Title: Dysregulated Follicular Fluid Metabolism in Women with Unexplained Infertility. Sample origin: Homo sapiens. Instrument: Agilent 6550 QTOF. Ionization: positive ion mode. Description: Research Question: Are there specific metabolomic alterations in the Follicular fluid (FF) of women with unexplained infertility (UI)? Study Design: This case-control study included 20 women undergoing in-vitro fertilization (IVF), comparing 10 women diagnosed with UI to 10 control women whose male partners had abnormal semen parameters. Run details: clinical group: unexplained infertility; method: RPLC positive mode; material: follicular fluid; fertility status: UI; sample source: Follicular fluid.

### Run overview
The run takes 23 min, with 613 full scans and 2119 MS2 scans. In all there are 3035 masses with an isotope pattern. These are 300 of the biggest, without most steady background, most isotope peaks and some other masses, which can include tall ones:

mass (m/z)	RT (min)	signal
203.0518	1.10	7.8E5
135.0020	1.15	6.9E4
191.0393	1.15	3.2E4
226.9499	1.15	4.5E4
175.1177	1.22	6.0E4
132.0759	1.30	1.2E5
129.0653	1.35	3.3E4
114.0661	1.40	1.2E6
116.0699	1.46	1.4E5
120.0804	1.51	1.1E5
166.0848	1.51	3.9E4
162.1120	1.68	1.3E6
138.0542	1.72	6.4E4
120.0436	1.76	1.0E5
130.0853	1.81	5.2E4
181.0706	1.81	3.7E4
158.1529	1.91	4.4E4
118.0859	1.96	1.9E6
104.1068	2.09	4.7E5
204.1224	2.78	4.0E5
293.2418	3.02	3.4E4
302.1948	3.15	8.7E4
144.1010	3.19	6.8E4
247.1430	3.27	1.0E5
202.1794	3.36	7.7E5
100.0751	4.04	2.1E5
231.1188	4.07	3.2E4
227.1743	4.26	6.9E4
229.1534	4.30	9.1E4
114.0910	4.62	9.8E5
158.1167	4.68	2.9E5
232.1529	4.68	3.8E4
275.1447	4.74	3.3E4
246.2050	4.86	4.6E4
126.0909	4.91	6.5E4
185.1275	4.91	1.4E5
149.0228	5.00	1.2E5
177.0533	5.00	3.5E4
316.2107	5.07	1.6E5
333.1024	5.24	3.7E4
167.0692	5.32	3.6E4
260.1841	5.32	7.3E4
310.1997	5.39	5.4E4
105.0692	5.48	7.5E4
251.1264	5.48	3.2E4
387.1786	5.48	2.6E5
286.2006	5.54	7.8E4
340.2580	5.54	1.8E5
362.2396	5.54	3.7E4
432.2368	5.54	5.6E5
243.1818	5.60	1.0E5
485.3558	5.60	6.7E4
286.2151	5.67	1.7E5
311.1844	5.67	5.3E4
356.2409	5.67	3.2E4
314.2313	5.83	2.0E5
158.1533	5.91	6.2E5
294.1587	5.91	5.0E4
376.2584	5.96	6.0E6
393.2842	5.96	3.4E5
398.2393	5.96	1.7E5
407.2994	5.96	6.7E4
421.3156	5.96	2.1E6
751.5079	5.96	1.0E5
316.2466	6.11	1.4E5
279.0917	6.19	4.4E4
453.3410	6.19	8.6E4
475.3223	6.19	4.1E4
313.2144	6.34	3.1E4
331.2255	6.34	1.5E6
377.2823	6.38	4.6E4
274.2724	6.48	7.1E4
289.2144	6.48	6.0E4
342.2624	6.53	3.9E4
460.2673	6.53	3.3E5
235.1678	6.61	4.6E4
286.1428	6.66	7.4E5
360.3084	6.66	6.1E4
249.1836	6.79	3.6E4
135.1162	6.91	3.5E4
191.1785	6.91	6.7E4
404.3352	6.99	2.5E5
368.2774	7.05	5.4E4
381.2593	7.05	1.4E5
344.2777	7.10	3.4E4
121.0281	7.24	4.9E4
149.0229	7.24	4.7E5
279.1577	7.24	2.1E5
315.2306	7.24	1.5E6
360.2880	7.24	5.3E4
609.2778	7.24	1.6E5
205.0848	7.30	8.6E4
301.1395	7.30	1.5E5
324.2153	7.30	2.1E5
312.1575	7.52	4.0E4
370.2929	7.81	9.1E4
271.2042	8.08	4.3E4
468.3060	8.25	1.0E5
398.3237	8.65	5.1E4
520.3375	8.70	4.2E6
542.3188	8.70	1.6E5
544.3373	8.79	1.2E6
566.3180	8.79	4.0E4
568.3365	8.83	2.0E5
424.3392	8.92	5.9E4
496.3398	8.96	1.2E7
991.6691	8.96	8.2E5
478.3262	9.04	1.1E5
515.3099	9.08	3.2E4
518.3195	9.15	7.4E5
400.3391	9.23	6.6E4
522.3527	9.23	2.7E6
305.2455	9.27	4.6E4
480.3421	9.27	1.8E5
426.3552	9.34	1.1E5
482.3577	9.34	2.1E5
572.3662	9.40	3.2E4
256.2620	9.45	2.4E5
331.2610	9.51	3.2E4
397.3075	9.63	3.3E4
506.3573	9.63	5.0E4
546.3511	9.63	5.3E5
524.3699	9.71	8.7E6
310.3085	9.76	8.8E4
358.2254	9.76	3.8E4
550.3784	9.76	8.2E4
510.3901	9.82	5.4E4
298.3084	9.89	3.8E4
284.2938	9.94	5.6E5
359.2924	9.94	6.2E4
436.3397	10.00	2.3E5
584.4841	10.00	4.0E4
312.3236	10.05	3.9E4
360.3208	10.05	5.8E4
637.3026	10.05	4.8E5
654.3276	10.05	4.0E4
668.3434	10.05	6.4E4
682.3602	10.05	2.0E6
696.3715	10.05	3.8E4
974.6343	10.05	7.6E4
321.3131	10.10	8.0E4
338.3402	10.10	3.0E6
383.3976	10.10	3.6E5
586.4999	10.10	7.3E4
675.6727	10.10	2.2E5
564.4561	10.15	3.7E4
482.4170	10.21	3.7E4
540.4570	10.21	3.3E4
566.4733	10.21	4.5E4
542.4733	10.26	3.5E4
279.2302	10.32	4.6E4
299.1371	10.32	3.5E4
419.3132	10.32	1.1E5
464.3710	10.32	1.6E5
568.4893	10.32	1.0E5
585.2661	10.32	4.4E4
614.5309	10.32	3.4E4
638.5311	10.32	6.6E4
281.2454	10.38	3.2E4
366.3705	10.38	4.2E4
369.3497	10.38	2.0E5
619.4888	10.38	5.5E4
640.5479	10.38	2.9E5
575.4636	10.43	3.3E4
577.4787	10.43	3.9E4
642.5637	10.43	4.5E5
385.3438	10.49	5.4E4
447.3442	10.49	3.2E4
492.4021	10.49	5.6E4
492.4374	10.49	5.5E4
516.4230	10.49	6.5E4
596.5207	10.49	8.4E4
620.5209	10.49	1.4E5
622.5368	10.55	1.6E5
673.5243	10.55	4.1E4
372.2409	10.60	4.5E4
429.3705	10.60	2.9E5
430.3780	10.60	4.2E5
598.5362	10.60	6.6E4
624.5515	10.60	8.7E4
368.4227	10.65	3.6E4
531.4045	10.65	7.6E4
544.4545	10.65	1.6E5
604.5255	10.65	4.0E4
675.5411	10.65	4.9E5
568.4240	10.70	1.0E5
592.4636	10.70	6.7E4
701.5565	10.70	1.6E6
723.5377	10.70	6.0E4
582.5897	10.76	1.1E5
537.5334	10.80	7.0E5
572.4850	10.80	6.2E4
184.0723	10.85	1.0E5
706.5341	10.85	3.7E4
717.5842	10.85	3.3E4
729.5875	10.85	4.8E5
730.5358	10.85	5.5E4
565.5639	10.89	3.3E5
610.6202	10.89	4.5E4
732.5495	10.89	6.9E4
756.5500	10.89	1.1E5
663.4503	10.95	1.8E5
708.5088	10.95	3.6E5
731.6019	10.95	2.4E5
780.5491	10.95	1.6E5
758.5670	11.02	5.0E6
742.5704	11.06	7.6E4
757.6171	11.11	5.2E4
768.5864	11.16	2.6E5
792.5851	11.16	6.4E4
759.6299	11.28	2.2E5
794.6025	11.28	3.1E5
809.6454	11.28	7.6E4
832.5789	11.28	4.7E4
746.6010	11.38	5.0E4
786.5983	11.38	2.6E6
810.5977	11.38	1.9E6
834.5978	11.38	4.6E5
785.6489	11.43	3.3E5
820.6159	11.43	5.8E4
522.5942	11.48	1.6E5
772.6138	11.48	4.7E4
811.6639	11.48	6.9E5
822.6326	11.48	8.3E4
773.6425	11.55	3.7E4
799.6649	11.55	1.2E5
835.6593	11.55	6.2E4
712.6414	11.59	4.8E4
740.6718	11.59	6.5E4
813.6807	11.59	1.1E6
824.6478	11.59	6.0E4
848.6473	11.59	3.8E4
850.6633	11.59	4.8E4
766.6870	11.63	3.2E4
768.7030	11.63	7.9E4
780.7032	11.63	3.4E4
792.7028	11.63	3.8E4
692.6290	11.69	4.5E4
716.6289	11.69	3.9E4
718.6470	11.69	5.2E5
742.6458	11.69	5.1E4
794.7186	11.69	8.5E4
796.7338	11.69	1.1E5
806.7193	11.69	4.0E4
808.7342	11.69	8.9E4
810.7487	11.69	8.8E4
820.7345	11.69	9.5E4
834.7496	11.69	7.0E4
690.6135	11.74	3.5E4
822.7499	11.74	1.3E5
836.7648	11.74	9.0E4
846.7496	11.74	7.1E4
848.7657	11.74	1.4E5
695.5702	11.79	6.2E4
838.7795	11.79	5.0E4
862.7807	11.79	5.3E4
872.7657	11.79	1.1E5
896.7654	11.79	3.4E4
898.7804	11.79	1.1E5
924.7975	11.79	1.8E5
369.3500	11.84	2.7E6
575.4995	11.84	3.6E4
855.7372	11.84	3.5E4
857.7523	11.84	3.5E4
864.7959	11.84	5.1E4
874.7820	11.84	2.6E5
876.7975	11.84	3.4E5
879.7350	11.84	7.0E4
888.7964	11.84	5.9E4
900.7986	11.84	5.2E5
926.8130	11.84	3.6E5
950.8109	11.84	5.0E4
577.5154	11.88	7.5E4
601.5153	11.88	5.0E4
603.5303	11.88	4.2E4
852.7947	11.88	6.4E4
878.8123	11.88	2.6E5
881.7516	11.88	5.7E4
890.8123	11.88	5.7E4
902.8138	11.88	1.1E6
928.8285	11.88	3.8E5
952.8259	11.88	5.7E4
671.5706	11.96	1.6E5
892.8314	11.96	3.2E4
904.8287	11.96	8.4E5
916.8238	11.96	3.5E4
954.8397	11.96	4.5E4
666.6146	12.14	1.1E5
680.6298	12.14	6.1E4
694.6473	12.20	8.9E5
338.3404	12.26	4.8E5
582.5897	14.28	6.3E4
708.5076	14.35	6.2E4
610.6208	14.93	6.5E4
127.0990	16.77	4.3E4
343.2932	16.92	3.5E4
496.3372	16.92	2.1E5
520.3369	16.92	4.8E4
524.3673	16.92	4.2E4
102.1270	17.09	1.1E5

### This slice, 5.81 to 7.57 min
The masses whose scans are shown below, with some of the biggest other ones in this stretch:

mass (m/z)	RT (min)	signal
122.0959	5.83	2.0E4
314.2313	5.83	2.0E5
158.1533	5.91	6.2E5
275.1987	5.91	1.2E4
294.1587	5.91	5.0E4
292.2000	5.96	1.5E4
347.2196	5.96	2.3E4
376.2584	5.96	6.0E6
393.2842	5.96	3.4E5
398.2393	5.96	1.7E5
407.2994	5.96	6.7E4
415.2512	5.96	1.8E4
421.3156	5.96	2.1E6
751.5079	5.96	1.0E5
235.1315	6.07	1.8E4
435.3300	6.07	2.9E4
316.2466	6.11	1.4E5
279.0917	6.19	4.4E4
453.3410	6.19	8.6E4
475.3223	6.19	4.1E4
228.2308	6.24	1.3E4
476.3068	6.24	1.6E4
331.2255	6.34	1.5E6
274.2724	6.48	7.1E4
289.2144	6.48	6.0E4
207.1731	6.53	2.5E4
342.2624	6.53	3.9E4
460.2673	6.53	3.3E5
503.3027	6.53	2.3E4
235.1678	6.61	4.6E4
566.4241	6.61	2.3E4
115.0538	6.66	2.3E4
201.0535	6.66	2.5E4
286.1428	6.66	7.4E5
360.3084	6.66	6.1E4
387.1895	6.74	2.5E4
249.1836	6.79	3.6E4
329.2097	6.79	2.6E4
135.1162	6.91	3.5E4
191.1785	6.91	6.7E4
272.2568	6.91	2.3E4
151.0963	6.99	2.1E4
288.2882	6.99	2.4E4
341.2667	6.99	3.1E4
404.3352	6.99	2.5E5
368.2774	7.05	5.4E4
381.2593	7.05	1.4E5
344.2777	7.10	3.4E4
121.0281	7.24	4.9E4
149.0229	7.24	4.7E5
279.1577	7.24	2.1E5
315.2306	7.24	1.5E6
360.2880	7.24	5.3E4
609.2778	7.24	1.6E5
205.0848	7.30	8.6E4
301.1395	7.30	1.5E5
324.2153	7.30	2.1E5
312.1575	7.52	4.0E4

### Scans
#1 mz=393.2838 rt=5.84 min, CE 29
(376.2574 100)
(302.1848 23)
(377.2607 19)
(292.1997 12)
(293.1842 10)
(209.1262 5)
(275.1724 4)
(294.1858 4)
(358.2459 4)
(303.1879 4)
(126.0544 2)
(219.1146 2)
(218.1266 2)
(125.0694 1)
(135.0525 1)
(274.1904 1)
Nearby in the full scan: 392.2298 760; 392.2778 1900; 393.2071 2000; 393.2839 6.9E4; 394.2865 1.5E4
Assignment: [M+NH4]+ of C21H33N3O3; best candidate, uncertain: CC(C)(C)C(=O)Nc1cc(NC(=O)C(C)(C)C)cc(NC(=O)C(C)(C)C)c1.
Annotated peaks:
  209.1262 C11H17N2O2+
  292.1997 C16H26N3O2+
  293.1842 C16H25N2O3+
  302.1848 C19H26O3+•
  358.2459 C21H32N3O2+
  376.2574 C21H34N3O3+
Candidates for C21H33N3O3 [M+NH4]+, with the chance of each:
  CC(C)(C)C(=O)Nc1cc(NC(=O)C(C)(C)C)cc(NC(=O)C(C)(C)C)c1, p=0.67
  N-[3,5-bis(2-methylbutanoylamino)phenyl]-2-methylbutanamide, CCC(C)C(=O)Nc1cc(NC(=O)C(C)CC)cc(NC(=O)C(C)CC)c1, p=0.05
  something else, p=0.28

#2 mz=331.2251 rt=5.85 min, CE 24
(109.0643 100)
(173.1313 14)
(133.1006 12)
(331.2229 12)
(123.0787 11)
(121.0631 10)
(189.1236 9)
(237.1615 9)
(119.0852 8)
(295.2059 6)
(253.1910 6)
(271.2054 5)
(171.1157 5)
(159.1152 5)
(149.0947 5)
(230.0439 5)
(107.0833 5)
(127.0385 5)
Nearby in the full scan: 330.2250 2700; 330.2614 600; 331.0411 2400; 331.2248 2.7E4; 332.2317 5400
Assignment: [M+H]+ of C21H30O3; best candidate, uncertain: hydroxyprogesterone, CC(=O)C1(O)CCC2C3CCC4=CC(=O)CCC4(C)C3CCC21C.
Annotated peaks:
  109.0643 C7H9O+
  119.0852 C9H11+
  121.0631 C8H9O+
  123.0787 C8H11O+
  127.0385 C6H7O3+
  133.1006 C10H13+
  149.0947 C10H13O+
  159.1152 C12H15+
  171.1157 C13H15+
  173.1313 C13H17+
  237.1615 C18H21+
  331.2229 precursor
Candidates for C21H30O3 [M+H]+, with the chance of each:
  hydroxyprogesterone, CC(=O)C1(O)CCC2C3CCC4=CC(=O)CCC4(C)C3CCC21C, p=0.54
  16alpha-hydroxyprogesterone, CC(=O)C1C(O)CC2C3CCC4=CC(=O)CCC4(C)C3CCC21C, p=0.11
  CC(=O)C1CCC2(O)C3CCC4=CC(=O)CCC4(C)C3CCC12C, p=0.05
  CC(=O)C1(O)CC(C)C2C3CCC4=CC(=O)CCC4C3CCC21C, p=0.05
  15beta-Hydroxyprogesterone, CC(=O)C1CC(O)C2C3CCC4=CC(=O)CCC4(C)C3CCC12C, p=0.03
  something else, p=0.22

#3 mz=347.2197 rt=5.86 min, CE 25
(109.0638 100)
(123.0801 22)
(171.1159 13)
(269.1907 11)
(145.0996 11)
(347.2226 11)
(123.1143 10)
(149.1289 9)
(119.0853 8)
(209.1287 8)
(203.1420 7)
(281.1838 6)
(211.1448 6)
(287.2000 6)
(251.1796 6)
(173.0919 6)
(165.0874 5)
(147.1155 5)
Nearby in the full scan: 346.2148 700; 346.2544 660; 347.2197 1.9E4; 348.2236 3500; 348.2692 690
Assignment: Composition C21H31O4+; not identified further.
Annotated peaks:
  109.0638 C7H9O+
  119.0853 C9H11+
  123.0801 C8H11O+
  145.0996 C11H13+
  147.1155 C11H15+
  171.1159 C13H15+
  203.1420 C14H19O+
  347.2226 precursor
Candidates for C21H30O4 [M+H]+, with the chance of each:
  Algestone, CC(=O)C1(O)C(O)CC2C3CC=C4CC(=O)CCC4(C)C3CCC21C, p=0.14
  something else, p=0.86

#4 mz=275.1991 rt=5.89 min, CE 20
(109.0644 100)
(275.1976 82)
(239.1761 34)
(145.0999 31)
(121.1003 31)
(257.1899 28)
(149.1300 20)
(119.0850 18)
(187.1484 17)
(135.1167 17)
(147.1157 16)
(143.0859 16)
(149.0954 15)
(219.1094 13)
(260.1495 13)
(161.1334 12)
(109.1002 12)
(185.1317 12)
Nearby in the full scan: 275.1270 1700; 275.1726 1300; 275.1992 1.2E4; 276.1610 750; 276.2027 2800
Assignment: Likely Nandrolone, CC12CCC3C4CCC(=O)C=C4CCC3C1CCC2O (C18H26O2, [M+H]+).
Annotated peaks:
  109.0644 C7H9O+
  109.1002 C8H13+
  119.0850 C9H11+
  121.1003 C9H13+
  135.1167 C10H15+
  145.0999 C11H13+
  147.1157 C11H15+
  149.0954 C10H13O+
  185.1317 C14H17+
  275.1976 precursor
Candidates for C18H26O2 [M+H]+, with the chance of each:
  Nandrolone, CC12CCC3C4CCC(=O)C=C4CCC3C1CCC2O, p=0.79
  CC12CCCC1C1CCC3=CC(=O)CCC3C1CC2O, p=0.03
  something else, p=0.18

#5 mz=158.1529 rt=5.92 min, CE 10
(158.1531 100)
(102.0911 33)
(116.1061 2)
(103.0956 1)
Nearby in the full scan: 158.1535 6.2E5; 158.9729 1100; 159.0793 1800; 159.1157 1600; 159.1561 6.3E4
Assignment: C9H20NO+; most likely C9H19NO as [M+H]+. No structure assigned.
Annotated peaks:
  102.0911 C5H12NO+
  116.1061 C6H14NO+
  158.1531 precursor

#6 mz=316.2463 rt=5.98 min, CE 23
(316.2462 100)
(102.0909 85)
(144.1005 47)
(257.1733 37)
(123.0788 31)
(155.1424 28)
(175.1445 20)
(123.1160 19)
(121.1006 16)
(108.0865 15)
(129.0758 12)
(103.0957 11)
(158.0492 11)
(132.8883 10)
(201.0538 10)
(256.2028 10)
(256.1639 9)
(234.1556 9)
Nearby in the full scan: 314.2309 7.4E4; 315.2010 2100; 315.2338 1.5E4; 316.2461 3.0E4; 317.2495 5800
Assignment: Tentative composition C17H34NO4+.
Annotated peaks:
  102.0909 C5H12NO+
  121.1006 C9H13+
  123.0788 C8H11O+
  123.1160 C9H15+
  144.1005 C7H14NO2+
  155.1424 C10H19O+
  257.1733 C14H25O4+
  316.2462 precursor

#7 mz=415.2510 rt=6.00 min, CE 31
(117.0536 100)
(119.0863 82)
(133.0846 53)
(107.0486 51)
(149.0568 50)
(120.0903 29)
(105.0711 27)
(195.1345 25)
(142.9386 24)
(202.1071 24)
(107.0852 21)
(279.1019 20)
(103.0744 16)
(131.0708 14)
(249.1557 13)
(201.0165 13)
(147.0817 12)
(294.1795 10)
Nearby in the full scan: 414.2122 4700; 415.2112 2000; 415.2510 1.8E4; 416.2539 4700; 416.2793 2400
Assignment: Small ions: 117.0536 C5H9O3+, 107.0852 C8H11+, 107.0486 C7H7O+, 103.0744 C5H11O2+. No confident formula. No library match.

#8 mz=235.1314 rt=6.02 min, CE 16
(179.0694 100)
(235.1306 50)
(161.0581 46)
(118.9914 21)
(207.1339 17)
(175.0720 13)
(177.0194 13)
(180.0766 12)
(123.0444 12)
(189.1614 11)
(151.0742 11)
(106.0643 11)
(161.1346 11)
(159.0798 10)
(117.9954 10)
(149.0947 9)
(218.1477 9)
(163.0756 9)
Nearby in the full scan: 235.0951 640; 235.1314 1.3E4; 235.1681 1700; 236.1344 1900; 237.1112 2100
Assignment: Composition C14H19O3+; not identified further.
Annotated peaks:
  149.0947 C10H13O+
  151.0742 C9H11O2+
  159.0798 C11H11O+
  161.0581 C10H9O2+
  179.0694 C10H11O3+
  180.0766 C10H12O3+•
  235.1306 precursor

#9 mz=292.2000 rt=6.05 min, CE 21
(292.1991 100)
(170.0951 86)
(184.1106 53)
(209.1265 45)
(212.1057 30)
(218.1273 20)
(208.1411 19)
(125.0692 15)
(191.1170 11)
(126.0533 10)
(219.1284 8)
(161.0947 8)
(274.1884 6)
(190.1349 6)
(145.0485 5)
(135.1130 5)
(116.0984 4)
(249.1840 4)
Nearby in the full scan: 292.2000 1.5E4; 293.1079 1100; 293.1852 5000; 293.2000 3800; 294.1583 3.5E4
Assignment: This mass peaks at the same time as that of scan 1, whose fragments include this mass, so it may be a piece formed before the scan. Going by this scan only: Tentative formulas, best first: C16H26N3O2+, score 0.61. Top candidate: [M+H]+ of C16H25N3O2. Under C16H26N3O2+: fragment formulas: 218.1273 C12H16N3O+, 209.1265 C11H17N2O2+, 191.1170 C11H15N2O+, 184.1106 C13H14N+, 161.0947 C11H13O+, 135.1130 C5H15N2O2+, 126.0533 C6H8NO2+, 125.0692 C6H9N2O+. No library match.

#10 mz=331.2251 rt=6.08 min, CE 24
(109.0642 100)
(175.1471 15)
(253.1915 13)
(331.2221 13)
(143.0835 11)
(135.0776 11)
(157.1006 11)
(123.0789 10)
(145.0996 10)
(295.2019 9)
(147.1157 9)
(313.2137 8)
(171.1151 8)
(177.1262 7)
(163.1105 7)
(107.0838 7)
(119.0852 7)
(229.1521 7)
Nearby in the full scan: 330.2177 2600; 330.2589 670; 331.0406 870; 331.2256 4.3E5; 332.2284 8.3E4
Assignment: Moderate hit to hydroxyprogesterone, CC(=O)C1(O)CCC2C3CCC4=CC(=O)CCC4(C)C3CCC21C; C21H30O3 as [M+H]+. The formula is firmer than the structure. Alternative with the same formula: 17alpha-hydroxyprogesterone (CC(=O)C1(O)CCC2C3CC=C4CC(=O)CCC4(C)C3CCC21C).
Annotated peaks:
  109.0642 C7H9O+
  119.0852 C9H11+
  123.0789 C8H11O+
  145.0996 C11H13+
  147.1157 C11H15+
  157.1006 C12H13+
  163.1105 C11H15O+
  171.1151 C13H15+
  175.1471 C13H19+
  177.1262 C12H17O+
  313.2137 C21H29O2+
  331.2221 precursor

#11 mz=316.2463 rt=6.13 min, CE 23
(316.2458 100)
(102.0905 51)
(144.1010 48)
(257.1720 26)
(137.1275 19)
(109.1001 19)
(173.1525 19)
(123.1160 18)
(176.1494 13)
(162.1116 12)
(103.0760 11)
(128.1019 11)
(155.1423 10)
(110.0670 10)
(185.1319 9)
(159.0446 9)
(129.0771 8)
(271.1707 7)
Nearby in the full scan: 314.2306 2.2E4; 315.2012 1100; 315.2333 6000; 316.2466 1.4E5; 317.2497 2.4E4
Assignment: Composition C17H34NO4+; not identified further.
Annotated peaks:
  102.0905 C5H12NO+
  109.1001 C8H13+
  123.1160 C9H15+
  144.1010 C7H14NO2+
  155.1423 C10H19O+
  162.1116 C7H16NO3+
  173.1525 C10H21O2+
  185.1319 C14H17+
  316.2458 precursor

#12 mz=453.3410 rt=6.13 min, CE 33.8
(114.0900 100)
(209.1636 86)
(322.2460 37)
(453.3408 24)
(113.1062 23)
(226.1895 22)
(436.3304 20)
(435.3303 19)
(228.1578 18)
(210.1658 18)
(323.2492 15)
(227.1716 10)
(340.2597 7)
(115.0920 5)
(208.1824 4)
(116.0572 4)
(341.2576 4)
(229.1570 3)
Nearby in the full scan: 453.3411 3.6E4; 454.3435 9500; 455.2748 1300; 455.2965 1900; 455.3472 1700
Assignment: Composition C24H45N4O4+; not identified further.
Annotated peaks:
  113.1062 C6H13N2+
  114.0900 C6H12NO+
  209.1636 C12H21N2O+
  226.1895 C12H24N3O+
  228.1578 C12H22NO3+
  322.2460 C18H32N3O2+
  435.3303 C24H43N4O3+
  453.3408 precursor

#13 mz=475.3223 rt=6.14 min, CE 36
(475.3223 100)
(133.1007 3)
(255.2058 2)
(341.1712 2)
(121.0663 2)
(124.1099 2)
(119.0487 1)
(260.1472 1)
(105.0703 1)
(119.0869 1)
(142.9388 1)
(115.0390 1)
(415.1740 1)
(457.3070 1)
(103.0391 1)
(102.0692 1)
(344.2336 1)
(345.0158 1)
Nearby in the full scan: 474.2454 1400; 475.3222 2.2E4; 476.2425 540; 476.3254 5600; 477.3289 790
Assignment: Likely O=C1CCCCCNC(=O)CCCCCNC(=O)CCCCCNC(=O)CCCCCN1 (C24H44N4O4, [M+Na]+). Another ion of the same compound would help confirm this.
Annotated peaks:
  103.0391 C4H7O3+
  115.0390 C5H7O3+
  119.0487 C8H7O+
  133.1007 C10H13+
  475.3223 precursor

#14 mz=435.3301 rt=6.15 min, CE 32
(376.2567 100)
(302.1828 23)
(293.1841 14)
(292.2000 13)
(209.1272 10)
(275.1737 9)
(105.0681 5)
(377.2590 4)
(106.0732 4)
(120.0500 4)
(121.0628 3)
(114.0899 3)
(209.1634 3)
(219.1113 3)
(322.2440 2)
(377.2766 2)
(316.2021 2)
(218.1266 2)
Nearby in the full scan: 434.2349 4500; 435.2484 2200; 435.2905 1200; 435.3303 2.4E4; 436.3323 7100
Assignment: Composition C24H43N4O3+; not identified further. Another ion of the same compound would help confirm this.
Annotated peaks:
  209.1272 C11H17N2O2+
  275.1737 C16H23N2O2+
  292.2000 C16H26N3O2+
  293.1841 C16H25N2O3+
  376.2567 C21H34N3O3+

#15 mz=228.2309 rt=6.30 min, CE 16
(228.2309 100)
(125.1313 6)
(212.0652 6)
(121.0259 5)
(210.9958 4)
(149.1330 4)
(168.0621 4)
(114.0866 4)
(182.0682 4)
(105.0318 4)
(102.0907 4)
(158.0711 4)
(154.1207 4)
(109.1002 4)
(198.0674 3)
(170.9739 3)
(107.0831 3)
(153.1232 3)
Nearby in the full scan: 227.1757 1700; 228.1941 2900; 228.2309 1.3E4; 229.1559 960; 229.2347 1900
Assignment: Tentative composition C14H30NO+.

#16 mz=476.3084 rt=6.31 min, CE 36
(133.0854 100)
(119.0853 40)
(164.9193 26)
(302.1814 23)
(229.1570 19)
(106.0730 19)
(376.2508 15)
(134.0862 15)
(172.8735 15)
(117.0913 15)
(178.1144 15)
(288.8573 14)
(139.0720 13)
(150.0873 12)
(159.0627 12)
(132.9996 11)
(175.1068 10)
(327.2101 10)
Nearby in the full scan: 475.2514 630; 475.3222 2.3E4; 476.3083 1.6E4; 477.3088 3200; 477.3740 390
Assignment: Small ions: 133.0854 C6H13O3+, 119.0853 C9H11+. No confident formula. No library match.

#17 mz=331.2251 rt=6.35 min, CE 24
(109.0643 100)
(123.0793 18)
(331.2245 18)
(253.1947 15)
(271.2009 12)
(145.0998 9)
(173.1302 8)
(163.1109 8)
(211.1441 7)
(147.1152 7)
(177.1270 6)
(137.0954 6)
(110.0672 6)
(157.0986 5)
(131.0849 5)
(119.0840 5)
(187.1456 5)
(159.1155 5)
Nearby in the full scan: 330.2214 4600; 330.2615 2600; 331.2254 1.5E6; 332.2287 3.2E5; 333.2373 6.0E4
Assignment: [M+H]+ of C21H30O3; best candidate, uncertain: hydroxyprogesterone, CC(=O)C1(O)CCC2C3CCC4=CC(=O)CCC4(C)C3CCC21C.
Annotated peaks:
  109.0643 C7H9O+
  119.0840 C9H11+
  123.0793 C8H11O+
  131.0849 C10H11+
  137.0954 C9H13O+
  145.0998 C11H13+
  147.1152 C11H15+
  159.1155 C12H15+
  163.1109 C11H15O+
  177.1270 C12H17O+
  331.2245 precursor
Candidates for C21H30O3 [M+H]+, with the chance of each:
  hydroxyprogesterone, CC(=O)C1(O)CCC2C3CCC4=CC(=O)CCC4(C)C3CCC21C, p=0.55
  16alpha-hydroxyprogesterone, CC(=O)C1C(O)CC2C3CCC4=CC(=O)CCC4(C)C3CCC21C, p=0.11
  CC(=O)C1CCC2(O)C3CCC4=CC(=O)CCC4(C)C3CCC12C, p=0.05
  CC(=O)C1(O)CC(C)C2C3CCC4=CC(=O)CCC4C3CCC21C, p=0.05
  15beta-Hydroxyprogesterone, CC(=O)C1CC(O)C2C3CCC4=CC(=O)CCC4(C)C3CCC12C, p=0.03
  something else, p=0.21

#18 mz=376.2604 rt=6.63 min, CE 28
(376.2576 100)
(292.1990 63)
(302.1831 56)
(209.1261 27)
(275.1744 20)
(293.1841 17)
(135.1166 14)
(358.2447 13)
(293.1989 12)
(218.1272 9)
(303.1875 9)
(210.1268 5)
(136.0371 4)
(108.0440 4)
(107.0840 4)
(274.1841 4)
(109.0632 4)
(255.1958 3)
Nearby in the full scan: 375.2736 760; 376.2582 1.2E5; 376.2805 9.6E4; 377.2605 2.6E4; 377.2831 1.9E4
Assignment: This mass peaks at the same time as that of scan 1, and the two masses fit one molecule, C21H33N3O3, as [M+NH4]+ there and [M+H]+ here. From this scan alone: Small ions: 135.1166 C10H15+, 108.0440 C6H6NO+. No confident formula. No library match.

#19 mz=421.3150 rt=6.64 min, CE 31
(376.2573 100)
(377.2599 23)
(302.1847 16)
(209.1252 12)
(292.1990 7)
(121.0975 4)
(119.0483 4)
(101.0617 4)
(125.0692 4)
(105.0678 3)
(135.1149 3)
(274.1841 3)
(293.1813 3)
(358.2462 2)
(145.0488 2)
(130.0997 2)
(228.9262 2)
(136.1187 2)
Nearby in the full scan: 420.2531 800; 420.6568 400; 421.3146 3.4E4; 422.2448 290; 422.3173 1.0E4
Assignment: Mass differences fit C2H7N to 376.2573. Tentative formulas, best first: C23H41N4O3+, score 0.27. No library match.

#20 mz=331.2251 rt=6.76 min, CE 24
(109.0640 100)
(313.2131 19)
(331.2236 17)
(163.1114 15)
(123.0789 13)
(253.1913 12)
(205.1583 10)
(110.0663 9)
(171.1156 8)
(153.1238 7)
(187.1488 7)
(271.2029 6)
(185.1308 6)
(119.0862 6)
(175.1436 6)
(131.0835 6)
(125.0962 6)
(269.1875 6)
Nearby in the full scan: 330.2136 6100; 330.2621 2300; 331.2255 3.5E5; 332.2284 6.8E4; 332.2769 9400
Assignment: [M+H]+ of C21H30O3; best candidate, uncertain: hydroxyprogesterone, CC(=O)C1(O)CCC2C3CCC4=CC(=O)CCC4(C)C3CCC21C.
Annotated peaks:
  109.0640 C7H9O+
  123.0789 C8H11O+
  125.0962 C8H13O+
  163.1114 C11H15O+
  171.1156 C13H15+
  185.1308 C14H17+
  205.1583 C14H21O+
  269.1875 C19H25O+
  271.2029 C19H27O+
  313.2131 C21H29O2+
  331.2236 precursor
Candidates for C21H30O3 [M+H]+, with the chance of each:
  hydroxyprogesterone, CC(=O)C1(O)CCC2C3CCC4=CC(=O)CCC4(C)C3CCC21C, p=0.53
  16alpha-hydroxyprogesterone, CC(=O)C1C(O)CC2C3CCC4=CC(=O)CCC4(C)C3CCC21C, p=0.11
  CC(=O)C1CCC2(O)C3CCC4=CC(=O)CCC4(C)C3CCC12C, p=0.05
  CC(=O)C1(O)CC(C)C2C3CCC4=CC(=O)CCC4C3CCC21C, p=0.05
  15beta-Hydroxyprogesterone, CC(=O)C1CC(O)C2C3CCC4=CC(=O)CCC4(C)C3CCC12C, p=0.03
  something else, p=0.23

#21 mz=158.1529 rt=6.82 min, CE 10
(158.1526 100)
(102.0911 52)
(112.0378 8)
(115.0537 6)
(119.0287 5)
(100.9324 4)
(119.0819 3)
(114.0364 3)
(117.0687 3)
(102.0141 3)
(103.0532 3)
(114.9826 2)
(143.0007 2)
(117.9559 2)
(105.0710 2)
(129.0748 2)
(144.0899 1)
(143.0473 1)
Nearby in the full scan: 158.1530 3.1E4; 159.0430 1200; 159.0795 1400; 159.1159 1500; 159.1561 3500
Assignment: Tentative composition C9H20NO+. This spectrum alone may not be enough to confirm it.
Annotated peaks:
  102.0911 C5H12NO+
  158.1526 precursor

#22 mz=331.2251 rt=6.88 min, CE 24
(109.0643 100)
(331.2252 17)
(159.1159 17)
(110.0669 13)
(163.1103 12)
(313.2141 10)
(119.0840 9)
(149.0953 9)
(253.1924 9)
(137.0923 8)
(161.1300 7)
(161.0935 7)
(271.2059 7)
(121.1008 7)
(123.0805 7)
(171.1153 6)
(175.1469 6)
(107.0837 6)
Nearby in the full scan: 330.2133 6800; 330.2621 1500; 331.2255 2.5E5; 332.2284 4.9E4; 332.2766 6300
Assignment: [M+H]+ of C21H30O3; best candidate, uncertain: hydroxyprogesterone, CC(=O)C1(O)CCC2C3CCC4=CC(=O)CCC4(C)C3CCC21C.
Annotated peaks:
  109.0643 C7H9O+
  119.0840 C9H11+
  121.1008 C9H13+
  123.0805 C8H11O+
  149.0953 C10H13O+
  159.1159 C12H15+
  163.1103 C11H15O+
  171.1153 C13H15+
  175.1469 C13H19+
  313.2141 C21H29O2+
  331.2252 precursor
Candidates for C21H30O3 [M+H]+, with the chance of each:
  hydroxyprogesterone, CC(=O)C1(O)CCC2C3CCC4=CC(=O)CCC4(C)C3CCC21C, p=0.54
  16alpha-hydroxyprogesterone, CC(=O)C1C(O)CC2C3CCC4=CC(=O)CCC4(C)C3CCC21C, p=0.11
  CC(=O)C1CCC2(O)C3CCC4=CC(=O)CCC4(C)C3CCC12C, p=0.05
  CC(=O)C1(O)CC(C)C2C3CCC4=CC(=O)CCC4C3CCC21C, p=0.05
  15beta-Hydroxyprogesterone, CC(=O)C1CC(O)C2C3CCC4=CC(=O)CCC4(C)C3CCC12C, p=0.03
  something else, p=0.22

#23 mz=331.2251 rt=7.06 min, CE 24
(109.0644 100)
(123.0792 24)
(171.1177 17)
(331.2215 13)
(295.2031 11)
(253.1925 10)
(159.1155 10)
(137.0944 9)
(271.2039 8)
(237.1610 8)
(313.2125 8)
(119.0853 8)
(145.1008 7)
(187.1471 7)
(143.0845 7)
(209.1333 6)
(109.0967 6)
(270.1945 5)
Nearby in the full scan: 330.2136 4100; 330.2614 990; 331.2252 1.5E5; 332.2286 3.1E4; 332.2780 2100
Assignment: C21H30O3, [M+H]+: hydroxyprogesterone or an isomer (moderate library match). CC(=O)C1(O)CCC2C3CCC4=CC(=O)CCC4(C)C3CCC21C Ambiguous: 17alpha-hydroxyprogesterone (CC(=O)C1(O)CCC2C3CC=C4CC(=O)CCC4(C)C3CCC21C) fits too.
Annotated peaks:
  109.0644 C7H9O+
  119.0853 C9H11+
  123.0792 C8H11O+
  137.0944 C9H13O+
  143.0845 C11H11+
  145.1008 C11H13+
  159.1155 C12H15+
  187.1471 C14H19+
  253.1925 C19H25+
  271.2039 C19H27O+
  295.2031 C21H27O+
  331.2215 precursor

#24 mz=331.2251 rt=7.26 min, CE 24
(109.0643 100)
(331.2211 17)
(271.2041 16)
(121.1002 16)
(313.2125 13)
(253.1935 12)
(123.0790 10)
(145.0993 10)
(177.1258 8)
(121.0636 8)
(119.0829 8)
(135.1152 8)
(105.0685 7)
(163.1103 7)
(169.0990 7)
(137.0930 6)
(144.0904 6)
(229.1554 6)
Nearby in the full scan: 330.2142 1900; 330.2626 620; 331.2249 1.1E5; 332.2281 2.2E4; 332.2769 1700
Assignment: [M+H]+ of C21H30O3; best candidate, uncertain: hydroxyprogesterone, CC(=O)C1(O)CCC2C3CCC4=CC(=O)CCC4(C)C3CCC21C.
Annotated peaks:
  105.0685 C8H9+
  109.0643 C7H9O+
  121.0636 C8H9O+
  121.1002 C9H13+
  123.0790 C8H11O+
  135.1152 C10H15+
  145.0993 C11H13+
  163.1103 C11H15O+
  177.1258 C12H17O+
  253.1935 C19H25+
  271.2041 C19H27O+
  331.2211 precursor
Candidates for C21H30O3 [M+H]+, with the chance of each:
  hydroxyprogesterone, CC(=O)C1(O)CCC2C3CCC4=CC(=O)CCC4(C)C3CCC21C, p=0.54
  16alpha-hydroxyprogesterone, CC(=O)C1C(O)CC2C3CCC4=CC(=O)CCC4(C)C3CCC21C, p=0.11
  CC(=O)C1CCC2(O)C3CCC4=CC(=O)CCC4(C)C3CCC12C, p=0.05
  CC(=O)C1(O)CC(C)C2C3CCC4=CC(=O)CCC4C3CCC21C, p=0.05
  15beta-Hydroxyprogesterone, CC(=O)C1CC(O)C2C3CCC4=CC(=O)CCC4(C)C3CCC12C, p=0.03
  something else, p=0.22

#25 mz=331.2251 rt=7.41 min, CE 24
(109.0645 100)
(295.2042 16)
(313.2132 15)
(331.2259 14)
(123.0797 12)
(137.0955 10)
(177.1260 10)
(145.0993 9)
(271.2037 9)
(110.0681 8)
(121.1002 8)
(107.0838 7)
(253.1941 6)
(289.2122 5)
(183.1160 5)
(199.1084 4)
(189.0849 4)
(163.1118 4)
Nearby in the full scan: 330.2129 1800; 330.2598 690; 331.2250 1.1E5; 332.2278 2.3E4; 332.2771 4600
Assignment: Composition C21H31O3+; not identified further.
Annotated peaks:
  109.0645 C7H9O+
  121.1002 C9H13+
  123.0797 C8H11O+
  137.0955 C9H13O+
  145.0993 C11H13+
  177.1260 C12H17O+
  183.1160 C14H15+
  253.1941 C19H25+
  271.2037 C19H27O+
  295.2042 C21H27O+
  313.2132 C21H29O2+
  331.2259 precursor

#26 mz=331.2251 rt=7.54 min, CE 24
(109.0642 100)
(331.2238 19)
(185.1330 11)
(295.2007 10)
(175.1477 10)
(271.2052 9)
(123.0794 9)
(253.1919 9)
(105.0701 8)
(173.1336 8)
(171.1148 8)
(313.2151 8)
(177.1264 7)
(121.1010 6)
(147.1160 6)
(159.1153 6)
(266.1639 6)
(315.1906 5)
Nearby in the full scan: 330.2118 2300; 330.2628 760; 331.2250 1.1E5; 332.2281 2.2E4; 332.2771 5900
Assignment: [M+H]+ of C21H30O3; best candidate, uncertain: hydroxyprogesterone, CC(=O)C1(O)CCC2C3CCC4=CC(=O)CCC4(C)C3CCC21C. Likely class: Steroids and steroid derivatives.
Annotated peaks:
  105.0701 C8H9+
  109.0642 C7H9O+
  121.1010 C9H13+
  123.0794 C8H11O+
  147.1160 C11H15+
  159.1153 C12H15+
  171.1148 C13H15+
  175.1477 C13H19+
  177.1264 C12H17O+
  313.2151 C21H29O2+
  331.2238 precursor
Candidates for C21H30O3 [M+H]+, with the chance of each:
  hydroxyprogesterone, CC(=O)C1(O)CCC2C3CCC4=CC(=O)CCC4(C)C3CCC21C, p=0.54
  16alpha-hydroxyprogesterone, CC(=O)C1C(O)CC2C3CCC4=CC(=O)CCC4(C)C3CCC21C, p=0.11
  CC(=O)C1CCC2(O)C3CCC4=CC(=O)CCC4(C)C3CCC12C, p=0.05
  CC(=O)C1(O)CC(C)C2C3CCC4=CC(=O)CCC4C3CCC21C, p=0.05
  15beta-Hydroxyprogesterone, CC(=O)C1CC(O)C2C3CCC4=CC(=O)CCC4(C)C3CCC12C, p=0.03
  something else, p=0.22

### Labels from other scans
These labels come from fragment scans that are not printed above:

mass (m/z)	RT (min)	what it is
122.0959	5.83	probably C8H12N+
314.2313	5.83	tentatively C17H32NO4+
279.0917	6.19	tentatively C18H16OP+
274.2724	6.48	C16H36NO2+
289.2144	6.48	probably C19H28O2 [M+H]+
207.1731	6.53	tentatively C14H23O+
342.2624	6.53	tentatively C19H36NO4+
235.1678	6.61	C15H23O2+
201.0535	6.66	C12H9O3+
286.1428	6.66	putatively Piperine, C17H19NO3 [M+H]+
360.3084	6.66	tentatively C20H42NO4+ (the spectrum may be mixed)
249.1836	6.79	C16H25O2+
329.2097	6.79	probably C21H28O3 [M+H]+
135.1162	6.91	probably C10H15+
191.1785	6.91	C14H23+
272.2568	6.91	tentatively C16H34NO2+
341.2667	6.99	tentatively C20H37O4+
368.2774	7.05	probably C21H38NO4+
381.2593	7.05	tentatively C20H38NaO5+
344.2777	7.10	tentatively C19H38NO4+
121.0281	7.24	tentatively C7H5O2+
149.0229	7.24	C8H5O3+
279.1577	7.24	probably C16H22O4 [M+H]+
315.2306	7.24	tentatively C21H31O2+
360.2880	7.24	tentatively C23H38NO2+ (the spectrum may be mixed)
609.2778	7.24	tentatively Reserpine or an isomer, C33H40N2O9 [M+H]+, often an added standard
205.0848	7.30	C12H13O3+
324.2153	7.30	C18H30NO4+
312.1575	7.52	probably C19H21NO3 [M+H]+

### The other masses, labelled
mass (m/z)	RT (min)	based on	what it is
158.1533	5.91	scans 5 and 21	probably C9H19NO [M+H]+
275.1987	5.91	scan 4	likely Nandrolone, C18H26O2 [M+H]+
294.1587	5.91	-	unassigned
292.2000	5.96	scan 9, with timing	probably an in-source fragment of the molecule that gives 393.2842 (C21H33N3O3), usually a lab contaminant
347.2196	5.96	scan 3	C21H31O4+
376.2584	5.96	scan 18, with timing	probably [M+H]+ of the molecule that gives 393.2842 (C21H33N3O3), usually a lab contaminant
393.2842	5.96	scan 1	tentatively CC(C)(C)C(=O)Nc1cc(NC(=O)C(C)(C)C)cc(NC(=O)C(C)(C)C)c1, C21H33N3O3 [M+NH4]+, usually a lab contaminant
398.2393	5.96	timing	probably [M+Na]+ of the molecule that gives 393.2842 (C21H33N3O3), usually a lab contaminant
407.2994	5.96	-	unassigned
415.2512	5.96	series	likely an ethoxylated polymer, one of a series with steps of C2H4O
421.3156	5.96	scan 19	unassigned
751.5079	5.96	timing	probably [2M+H]+ of the molecule that gives 393.2842 (C21H33N3O3), usually a lab contaminant
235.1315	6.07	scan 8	C14H19O3+
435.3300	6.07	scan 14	probably C24H43N4O3+
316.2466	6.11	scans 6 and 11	tentatively C17H34NO4+
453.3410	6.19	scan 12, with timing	probably [M+H]+ of the molecule that gives 475.3223 (likely O=C1CCCCCNC(=O)CCCCCNC(=O)CCCCCNC(=O)CCCCCN1), usually a lab contaminant
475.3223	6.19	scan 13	likely O=C1CCCCCNC(=O)CCCCCNC(=O)CCCCCNC(=O)CCCCCN1, C24H44N4O4 [M+Na]+, usually a lab contaminant
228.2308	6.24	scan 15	tentatively C14H30NO+
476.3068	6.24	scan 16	unassigned
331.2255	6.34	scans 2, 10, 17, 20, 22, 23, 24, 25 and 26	tentatively hydroxyprogesterone, C21H30O3 [M+H]+
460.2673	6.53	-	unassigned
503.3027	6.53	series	likely an ethoxylated polymer, one of a series with steps of C2H4O
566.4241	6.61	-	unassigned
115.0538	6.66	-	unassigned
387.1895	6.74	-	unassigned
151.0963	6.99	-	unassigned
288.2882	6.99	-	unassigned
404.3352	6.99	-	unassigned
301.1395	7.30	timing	probably [M+Na]+ of the molecule that gives 279.1577 (C16H22O4)

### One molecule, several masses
- At 5.96 min, 5 masses probably come from one molecule, tentatively CC(C)(C)C(=O)Nc1cc(NC(=O)C(C)(C)C)cc(NC(=O)C(C)(C)C)c1 (C21H33N3O3), usually a lab contaminant: 393.2842 [M+NH4]+, 376.2584 [M+H]+, 398.2393 [M+Na]+, 751.5079 [2M+H]+ and 292.2000 fragment.
- At 6.19 min, 2 masses probably come from one molecule, likely O=C1CCCCCNC(=O)CCCCCNC(=O)CCCCCNC(=O)CCCCCN1 (C24H44N4O4), usually a lab contaminant: 475.3223 [M+Na]+ and 453.3410 [M+H]+.
- At 7.24 min, 2 masses probably come from one molecule, C16H22O4: 279.1577 [M+H]+ and 301.1395 [M+Na]+.